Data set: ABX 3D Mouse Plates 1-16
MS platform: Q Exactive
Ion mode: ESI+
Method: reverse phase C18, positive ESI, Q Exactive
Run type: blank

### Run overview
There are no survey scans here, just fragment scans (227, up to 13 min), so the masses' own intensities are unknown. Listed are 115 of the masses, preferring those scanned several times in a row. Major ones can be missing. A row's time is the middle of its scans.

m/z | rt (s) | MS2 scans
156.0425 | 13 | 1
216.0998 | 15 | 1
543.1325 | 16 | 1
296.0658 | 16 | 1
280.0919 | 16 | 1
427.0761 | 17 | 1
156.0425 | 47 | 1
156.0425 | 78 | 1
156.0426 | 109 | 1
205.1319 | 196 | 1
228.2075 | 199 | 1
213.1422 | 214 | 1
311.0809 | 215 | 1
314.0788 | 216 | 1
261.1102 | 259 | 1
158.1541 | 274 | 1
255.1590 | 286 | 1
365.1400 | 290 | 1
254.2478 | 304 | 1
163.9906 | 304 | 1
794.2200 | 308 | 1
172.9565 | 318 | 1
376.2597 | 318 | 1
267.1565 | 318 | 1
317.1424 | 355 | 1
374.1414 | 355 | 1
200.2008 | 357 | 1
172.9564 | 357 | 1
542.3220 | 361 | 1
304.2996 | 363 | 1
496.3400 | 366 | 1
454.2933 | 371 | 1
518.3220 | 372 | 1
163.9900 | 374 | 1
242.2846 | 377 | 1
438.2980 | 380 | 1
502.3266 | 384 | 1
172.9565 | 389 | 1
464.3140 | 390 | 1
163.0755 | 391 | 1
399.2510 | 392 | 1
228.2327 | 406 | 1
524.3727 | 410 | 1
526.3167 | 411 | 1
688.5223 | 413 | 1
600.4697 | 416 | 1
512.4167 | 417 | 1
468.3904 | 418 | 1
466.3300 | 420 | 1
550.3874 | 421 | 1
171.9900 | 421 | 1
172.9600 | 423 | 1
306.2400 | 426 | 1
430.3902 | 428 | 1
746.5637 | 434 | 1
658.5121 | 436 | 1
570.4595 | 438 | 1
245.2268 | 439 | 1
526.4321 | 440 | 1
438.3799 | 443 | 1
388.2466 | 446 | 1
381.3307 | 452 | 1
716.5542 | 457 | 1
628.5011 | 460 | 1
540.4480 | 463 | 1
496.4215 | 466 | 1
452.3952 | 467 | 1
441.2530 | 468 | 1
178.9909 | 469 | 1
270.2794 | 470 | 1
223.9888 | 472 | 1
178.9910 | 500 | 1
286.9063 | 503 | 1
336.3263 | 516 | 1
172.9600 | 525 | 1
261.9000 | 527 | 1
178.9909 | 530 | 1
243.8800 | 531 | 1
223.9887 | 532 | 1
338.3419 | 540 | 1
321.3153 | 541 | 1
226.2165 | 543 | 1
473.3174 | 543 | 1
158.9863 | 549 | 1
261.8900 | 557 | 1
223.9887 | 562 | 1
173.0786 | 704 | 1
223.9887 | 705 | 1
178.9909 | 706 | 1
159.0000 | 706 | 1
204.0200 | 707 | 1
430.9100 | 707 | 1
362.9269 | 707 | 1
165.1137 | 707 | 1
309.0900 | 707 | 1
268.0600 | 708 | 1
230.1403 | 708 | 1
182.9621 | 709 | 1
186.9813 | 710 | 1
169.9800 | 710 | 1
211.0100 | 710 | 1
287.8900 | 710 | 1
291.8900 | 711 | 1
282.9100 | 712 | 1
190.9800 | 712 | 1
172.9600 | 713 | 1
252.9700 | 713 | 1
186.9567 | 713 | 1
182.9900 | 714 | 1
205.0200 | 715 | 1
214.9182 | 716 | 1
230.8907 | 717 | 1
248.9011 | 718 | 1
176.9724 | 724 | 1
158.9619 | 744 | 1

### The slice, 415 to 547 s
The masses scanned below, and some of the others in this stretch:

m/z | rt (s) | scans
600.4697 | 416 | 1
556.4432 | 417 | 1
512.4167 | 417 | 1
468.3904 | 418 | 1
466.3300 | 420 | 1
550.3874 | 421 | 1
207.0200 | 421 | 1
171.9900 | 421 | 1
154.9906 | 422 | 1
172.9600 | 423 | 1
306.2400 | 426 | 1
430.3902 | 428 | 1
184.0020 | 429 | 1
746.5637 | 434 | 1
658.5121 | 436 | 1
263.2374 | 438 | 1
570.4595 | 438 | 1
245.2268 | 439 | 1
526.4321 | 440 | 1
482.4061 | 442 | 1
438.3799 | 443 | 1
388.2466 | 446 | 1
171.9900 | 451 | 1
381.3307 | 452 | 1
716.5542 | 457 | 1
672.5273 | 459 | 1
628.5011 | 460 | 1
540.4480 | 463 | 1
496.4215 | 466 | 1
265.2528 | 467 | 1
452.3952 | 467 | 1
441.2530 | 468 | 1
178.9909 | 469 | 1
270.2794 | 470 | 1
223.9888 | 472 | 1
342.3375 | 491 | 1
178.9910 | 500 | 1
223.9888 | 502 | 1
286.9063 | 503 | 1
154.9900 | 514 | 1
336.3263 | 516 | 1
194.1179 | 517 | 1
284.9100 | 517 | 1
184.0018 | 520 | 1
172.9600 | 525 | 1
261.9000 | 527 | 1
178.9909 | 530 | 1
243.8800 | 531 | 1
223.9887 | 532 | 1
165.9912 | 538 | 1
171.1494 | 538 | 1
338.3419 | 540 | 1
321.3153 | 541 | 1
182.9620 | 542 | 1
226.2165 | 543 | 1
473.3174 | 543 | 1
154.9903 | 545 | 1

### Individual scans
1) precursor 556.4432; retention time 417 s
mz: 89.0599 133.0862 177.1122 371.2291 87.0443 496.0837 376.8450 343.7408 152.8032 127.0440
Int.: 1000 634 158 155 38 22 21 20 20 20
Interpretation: Likely Octaethylene glycol monododecyl ether, CCCCCCCCCCCCOCCOCCOCCOCCOCCOCCOCCOCCO or a close isomer (C28H58O9, [M+NH4]+). Estimated probability 0.74.
Peak formulas, by exact mass:
  89.0599 C4H9O2+
  133.0862 C6H13O3+
  177.1122 C8H17O4+
  371.2291 C16H35O9+

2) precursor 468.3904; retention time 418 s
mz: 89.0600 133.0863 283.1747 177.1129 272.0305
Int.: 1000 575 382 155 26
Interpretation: C24H54NO7+; most likely C24H50O7 as [M+NH4]+. No structure assigned. Estimated probability 0.90. Class: Organooxygen compounds.
Peak formulas, by exact mass:
  283.1747 C12H27O7+
Structure candidates for C24H50O7 [M+NH4]+, most likely first:
  Hexaethylene glycol monododecyl ether, CCCCCCCCCCCCOCCOCCOCCOCCOCCOCCO, p=0.15
  CCCCCCCCCCC(C)OCCOCCOCCOCCOCCOCCO (in silico), p=0.05
  CCCCCCCC(CCCC)OCCOCCOCCOCCOCCOCCO, p=0.04
  none of these, p=0.76

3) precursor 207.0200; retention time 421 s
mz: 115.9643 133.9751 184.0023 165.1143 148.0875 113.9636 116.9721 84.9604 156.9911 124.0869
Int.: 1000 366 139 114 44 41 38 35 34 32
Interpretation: Likely inorganic or metal-containing ion. This scan alone may not settle the call. Estimated probability 0.77.

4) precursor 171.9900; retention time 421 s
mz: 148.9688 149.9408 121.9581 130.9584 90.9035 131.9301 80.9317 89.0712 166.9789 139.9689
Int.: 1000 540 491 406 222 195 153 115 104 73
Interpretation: Likely inorganic or metal-containing ion. Estimated probability 0.80.

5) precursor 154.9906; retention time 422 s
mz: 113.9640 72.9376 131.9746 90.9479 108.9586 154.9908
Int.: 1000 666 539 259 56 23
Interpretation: Likely inorganic or metal-containing ion. Estimated probability 0.80.

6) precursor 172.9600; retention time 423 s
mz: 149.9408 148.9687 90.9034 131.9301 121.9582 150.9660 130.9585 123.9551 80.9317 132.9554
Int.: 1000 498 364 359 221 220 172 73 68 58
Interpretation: Likely inorganic or metal-containing ion. Estimated probability 0.80.

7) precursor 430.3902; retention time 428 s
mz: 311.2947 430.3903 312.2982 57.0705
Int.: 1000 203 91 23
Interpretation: Tentative composition C25H52NO4+. Estimated probability 0.87.
Peak formulas, by exact mass:
  311.2947 C20H39O2+
  430.3903 precursor
Structure candidates for C25H52NO4 [M]+, most likely first:
  bis(2-hydroxyethyl)-methyl-(2-octadecanoyloxyethyl)azanium, CCCCCCCCCCCCCCCCCC(=O)OCC[N+](C)(CCO)CCO, p=0.45
  none of these, p=0.55

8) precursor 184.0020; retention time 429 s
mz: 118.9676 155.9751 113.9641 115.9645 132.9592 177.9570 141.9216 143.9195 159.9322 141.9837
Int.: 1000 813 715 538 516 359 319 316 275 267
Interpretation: Likely inorganic or metal-containing ion. Estimated probability 0.80.

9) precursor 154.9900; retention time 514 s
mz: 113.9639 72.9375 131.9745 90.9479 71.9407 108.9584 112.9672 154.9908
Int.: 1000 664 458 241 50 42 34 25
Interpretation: Likely inorganic or metal-containing ion. Estimated probability 0.80.

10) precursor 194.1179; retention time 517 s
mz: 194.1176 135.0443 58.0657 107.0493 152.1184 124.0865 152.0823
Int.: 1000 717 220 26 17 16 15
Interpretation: [M]+ of C11H16NO2; best candidate, uncertain: (4-carboxyphenyl)methyl-trimethylazanium, C[N+](C)(C)Cc1ccc(C(=O)O)cc1. Estimated probability 0.58.
Peak formulas, by exact mass:
  58.0657 C3H8N+
  135.0443 C8H7O2+ loss of C3H9N
  194.1176 precursor
Structure candidates for C11H16NO2 [M]+, most likely first:
  (4-carboxyphenyl)methyl-trimethylazanium, C[N+](C)(C)Cc1ccc(C(=O)O)cc1, p=0.58
  (3-carboxyphenyl)methyl-trimethylazanium, C[N+](C)(C)Cc1cccc(C(=O)O)c1, p=0.06
  none of these, p=0.36

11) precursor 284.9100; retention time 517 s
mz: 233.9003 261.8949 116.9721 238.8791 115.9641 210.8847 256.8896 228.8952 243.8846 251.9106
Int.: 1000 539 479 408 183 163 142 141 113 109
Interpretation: Likely inorganic or metal-containing ion. Estimated probability 0.80.

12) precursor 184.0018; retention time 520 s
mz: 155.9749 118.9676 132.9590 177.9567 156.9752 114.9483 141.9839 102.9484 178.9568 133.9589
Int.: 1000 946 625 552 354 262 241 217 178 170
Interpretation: Likely inorganic or metal-containing ion. Estimated probability 0.80.

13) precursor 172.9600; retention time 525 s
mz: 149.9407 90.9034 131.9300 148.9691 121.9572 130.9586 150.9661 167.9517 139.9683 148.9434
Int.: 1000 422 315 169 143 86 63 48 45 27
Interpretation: Likely inorganic or metal-containing ion. Estimated probability 0.80.

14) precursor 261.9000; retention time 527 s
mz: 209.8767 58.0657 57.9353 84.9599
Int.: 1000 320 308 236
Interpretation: Likely inorganic or metal-containing ion. Estimated probability 0.65.

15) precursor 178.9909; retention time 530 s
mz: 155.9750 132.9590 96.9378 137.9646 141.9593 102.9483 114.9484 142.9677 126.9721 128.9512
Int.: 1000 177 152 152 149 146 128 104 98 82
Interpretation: Likely inorganic or metal-containing ion. Estimated probability 0.80.

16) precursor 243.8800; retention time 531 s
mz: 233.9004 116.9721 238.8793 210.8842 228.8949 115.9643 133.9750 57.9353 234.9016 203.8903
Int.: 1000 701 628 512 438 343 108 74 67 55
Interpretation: Likely inorganic or metal-containing ion. Estimated probability 0.80.

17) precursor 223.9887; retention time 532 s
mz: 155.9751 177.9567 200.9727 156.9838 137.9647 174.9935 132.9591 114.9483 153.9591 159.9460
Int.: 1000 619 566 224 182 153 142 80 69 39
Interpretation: Likely inorganic or metal-containing ion. Estimated probability 0.80.

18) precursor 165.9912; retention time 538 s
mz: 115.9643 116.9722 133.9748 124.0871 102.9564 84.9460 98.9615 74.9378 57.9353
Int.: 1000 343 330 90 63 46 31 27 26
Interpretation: Likely inorganic or metal-containing ion. Estimated probability 0.80.

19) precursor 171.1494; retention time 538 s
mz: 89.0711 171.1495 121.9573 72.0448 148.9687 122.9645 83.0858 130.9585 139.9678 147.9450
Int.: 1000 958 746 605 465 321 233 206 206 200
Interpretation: C9H19N2O+; most likely C9H18N2O as [M+H]+. No structure assigned.

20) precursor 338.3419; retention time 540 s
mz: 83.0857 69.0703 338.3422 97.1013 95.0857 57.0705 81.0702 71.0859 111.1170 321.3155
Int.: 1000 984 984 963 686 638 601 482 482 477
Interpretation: C22H44NO+; most likely C22H43NO as [M+H]+. No structure assigned. Estimated probability 0.95.
Peak formulas, by exact mass:
  57.0705 C4H9+
  69.0703 C5H9+
  71.0859 C5H11+
  81.0702 C6H9+
  83.0857 C6H11+
  95.0857 C7H11+
  97.1013 C7H13+
  111.1170 C8H15+
  321.3155 C22H41O+ loss of NH3
  338.3422 precursor

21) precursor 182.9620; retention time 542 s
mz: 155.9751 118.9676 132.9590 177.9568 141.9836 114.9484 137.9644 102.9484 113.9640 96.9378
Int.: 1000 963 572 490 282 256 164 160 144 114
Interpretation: Likely inorganic or metal-containing ion. Estimated probability 0.80.

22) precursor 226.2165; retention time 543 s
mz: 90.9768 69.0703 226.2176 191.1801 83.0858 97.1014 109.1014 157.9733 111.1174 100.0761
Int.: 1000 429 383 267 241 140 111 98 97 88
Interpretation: The ion is C14H28NO+. Estimated probability 0.99.
Peak formulas, by exact mass:
  69.0703 C5H9+
  83.0858 C6H11+
  97.1014 C7H13+
  100.0761 C5H10NO+
  109.1014 C8H13+
  111.1174 C8H15+
  191.1801 C14H23+ loss of H2O + NH3
  226.2176 precursor

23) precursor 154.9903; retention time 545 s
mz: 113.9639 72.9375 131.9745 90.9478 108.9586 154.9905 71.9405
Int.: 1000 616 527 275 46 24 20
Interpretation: Likely inorganic or metal-containing ion. Estimated probability 0.80.

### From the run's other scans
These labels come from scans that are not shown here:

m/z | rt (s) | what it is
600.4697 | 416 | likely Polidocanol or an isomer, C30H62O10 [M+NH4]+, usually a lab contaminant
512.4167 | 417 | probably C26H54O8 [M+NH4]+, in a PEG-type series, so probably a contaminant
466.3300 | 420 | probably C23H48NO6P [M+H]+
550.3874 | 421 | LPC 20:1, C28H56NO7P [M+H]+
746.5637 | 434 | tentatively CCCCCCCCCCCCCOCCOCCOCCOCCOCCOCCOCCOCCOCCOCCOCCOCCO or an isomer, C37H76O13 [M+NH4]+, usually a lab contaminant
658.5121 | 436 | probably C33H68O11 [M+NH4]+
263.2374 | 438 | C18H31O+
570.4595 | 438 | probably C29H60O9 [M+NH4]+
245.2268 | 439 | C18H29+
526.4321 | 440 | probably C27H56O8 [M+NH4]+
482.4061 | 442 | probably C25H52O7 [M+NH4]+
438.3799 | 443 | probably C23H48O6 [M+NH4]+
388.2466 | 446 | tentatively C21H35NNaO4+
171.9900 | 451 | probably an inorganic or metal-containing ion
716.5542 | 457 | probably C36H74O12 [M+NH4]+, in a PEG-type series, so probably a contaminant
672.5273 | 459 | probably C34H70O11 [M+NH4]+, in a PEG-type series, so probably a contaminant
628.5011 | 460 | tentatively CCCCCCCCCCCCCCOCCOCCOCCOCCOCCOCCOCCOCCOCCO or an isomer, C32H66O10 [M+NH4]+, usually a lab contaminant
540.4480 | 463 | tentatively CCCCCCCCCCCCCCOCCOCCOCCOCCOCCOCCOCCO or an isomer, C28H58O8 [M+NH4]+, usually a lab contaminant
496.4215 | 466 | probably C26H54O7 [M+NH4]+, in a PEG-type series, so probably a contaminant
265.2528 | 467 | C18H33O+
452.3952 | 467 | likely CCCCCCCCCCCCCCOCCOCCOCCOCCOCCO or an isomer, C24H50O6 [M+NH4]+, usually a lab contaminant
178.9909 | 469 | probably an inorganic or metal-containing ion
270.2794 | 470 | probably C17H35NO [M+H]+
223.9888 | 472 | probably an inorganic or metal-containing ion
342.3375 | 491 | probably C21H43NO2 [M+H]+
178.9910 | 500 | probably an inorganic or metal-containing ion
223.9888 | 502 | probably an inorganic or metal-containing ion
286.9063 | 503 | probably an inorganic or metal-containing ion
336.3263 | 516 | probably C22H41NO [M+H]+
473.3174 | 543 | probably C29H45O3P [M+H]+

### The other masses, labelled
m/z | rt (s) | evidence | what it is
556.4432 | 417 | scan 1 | likely Octaethylene glycol monododecyl ether or an isomer, C28H58O9 [M+NH4]+, usually a lab contaminant
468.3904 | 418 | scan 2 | probably C24H50O7 [M+NH4]+, in a PEG-type series, so probably a contaminant
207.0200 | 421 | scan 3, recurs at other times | probably an inorganic or metal-containing ion (perhaps background, or a peak's tail)
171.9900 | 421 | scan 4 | probably an inorganic or metal-containing ion
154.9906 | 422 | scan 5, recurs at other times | probably an inorganic or metal-containing ion (perhaps background, or a peak's tail)
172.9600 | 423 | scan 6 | probably an inorganic or metal-containing ion
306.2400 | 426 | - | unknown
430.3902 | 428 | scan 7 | tentatively C25H52NO4+
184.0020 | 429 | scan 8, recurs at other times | probably an inorganic or metal-containing ion (perhaps background, or a peak's tail)
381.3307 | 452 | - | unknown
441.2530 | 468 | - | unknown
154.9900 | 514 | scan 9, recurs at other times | probably an inorganic or metal-containing ion (perhaps background, or a peak's tail)
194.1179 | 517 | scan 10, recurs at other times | tentatively (4-carboxyphenyl)methyl-trimethylazanium, C11H16NO2 [M]+, usually a lab contaminant (perhaps background, or a peak's tail)
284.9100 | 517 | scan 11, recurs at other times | probably an inorganic or metal-containing ion (perhaps background, or a peak's tail)
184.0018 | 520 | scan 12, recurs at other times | probably an inorganic or metal-containing ion (perhaps background, or a peak's tail)
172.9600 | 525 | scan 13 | probably an inorganic or metal-containing ion
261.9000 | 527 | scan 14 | probably an inorganic or metal-containing ion
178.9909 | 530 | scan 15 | probably an inorganic or metal-containing ion
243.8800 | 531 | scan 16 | probably an inorganic or metal-containing ion
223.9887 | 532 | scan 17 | probably an inorganic or metal-containing ion
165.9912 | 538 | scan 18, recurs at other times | probably an inorganic or metal-containing ion (perhaps background, or a peak's tail)
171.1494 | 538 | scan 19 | probably C9H18N2O [M+H]+
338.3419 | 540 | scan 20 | probably C22H43NO [M+H]+
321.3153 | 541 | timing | probably [M+H-NH3]+ of the molecule that gives 338.3419 (C22H43NO)
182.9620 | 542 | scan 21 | probably an inorganic or metal-containing ion
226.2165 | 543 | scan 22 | C14H28NO+
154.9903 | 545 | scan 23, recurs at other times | probably an inorganic or metal-containing ion (perhaps background, or a peak's tail)

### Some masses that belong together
- At 540 s, 2 masses probably come from one molecule, C22H43NO: 338.3419 [M+H]+ and 321.3153 [M+H-NH3]+.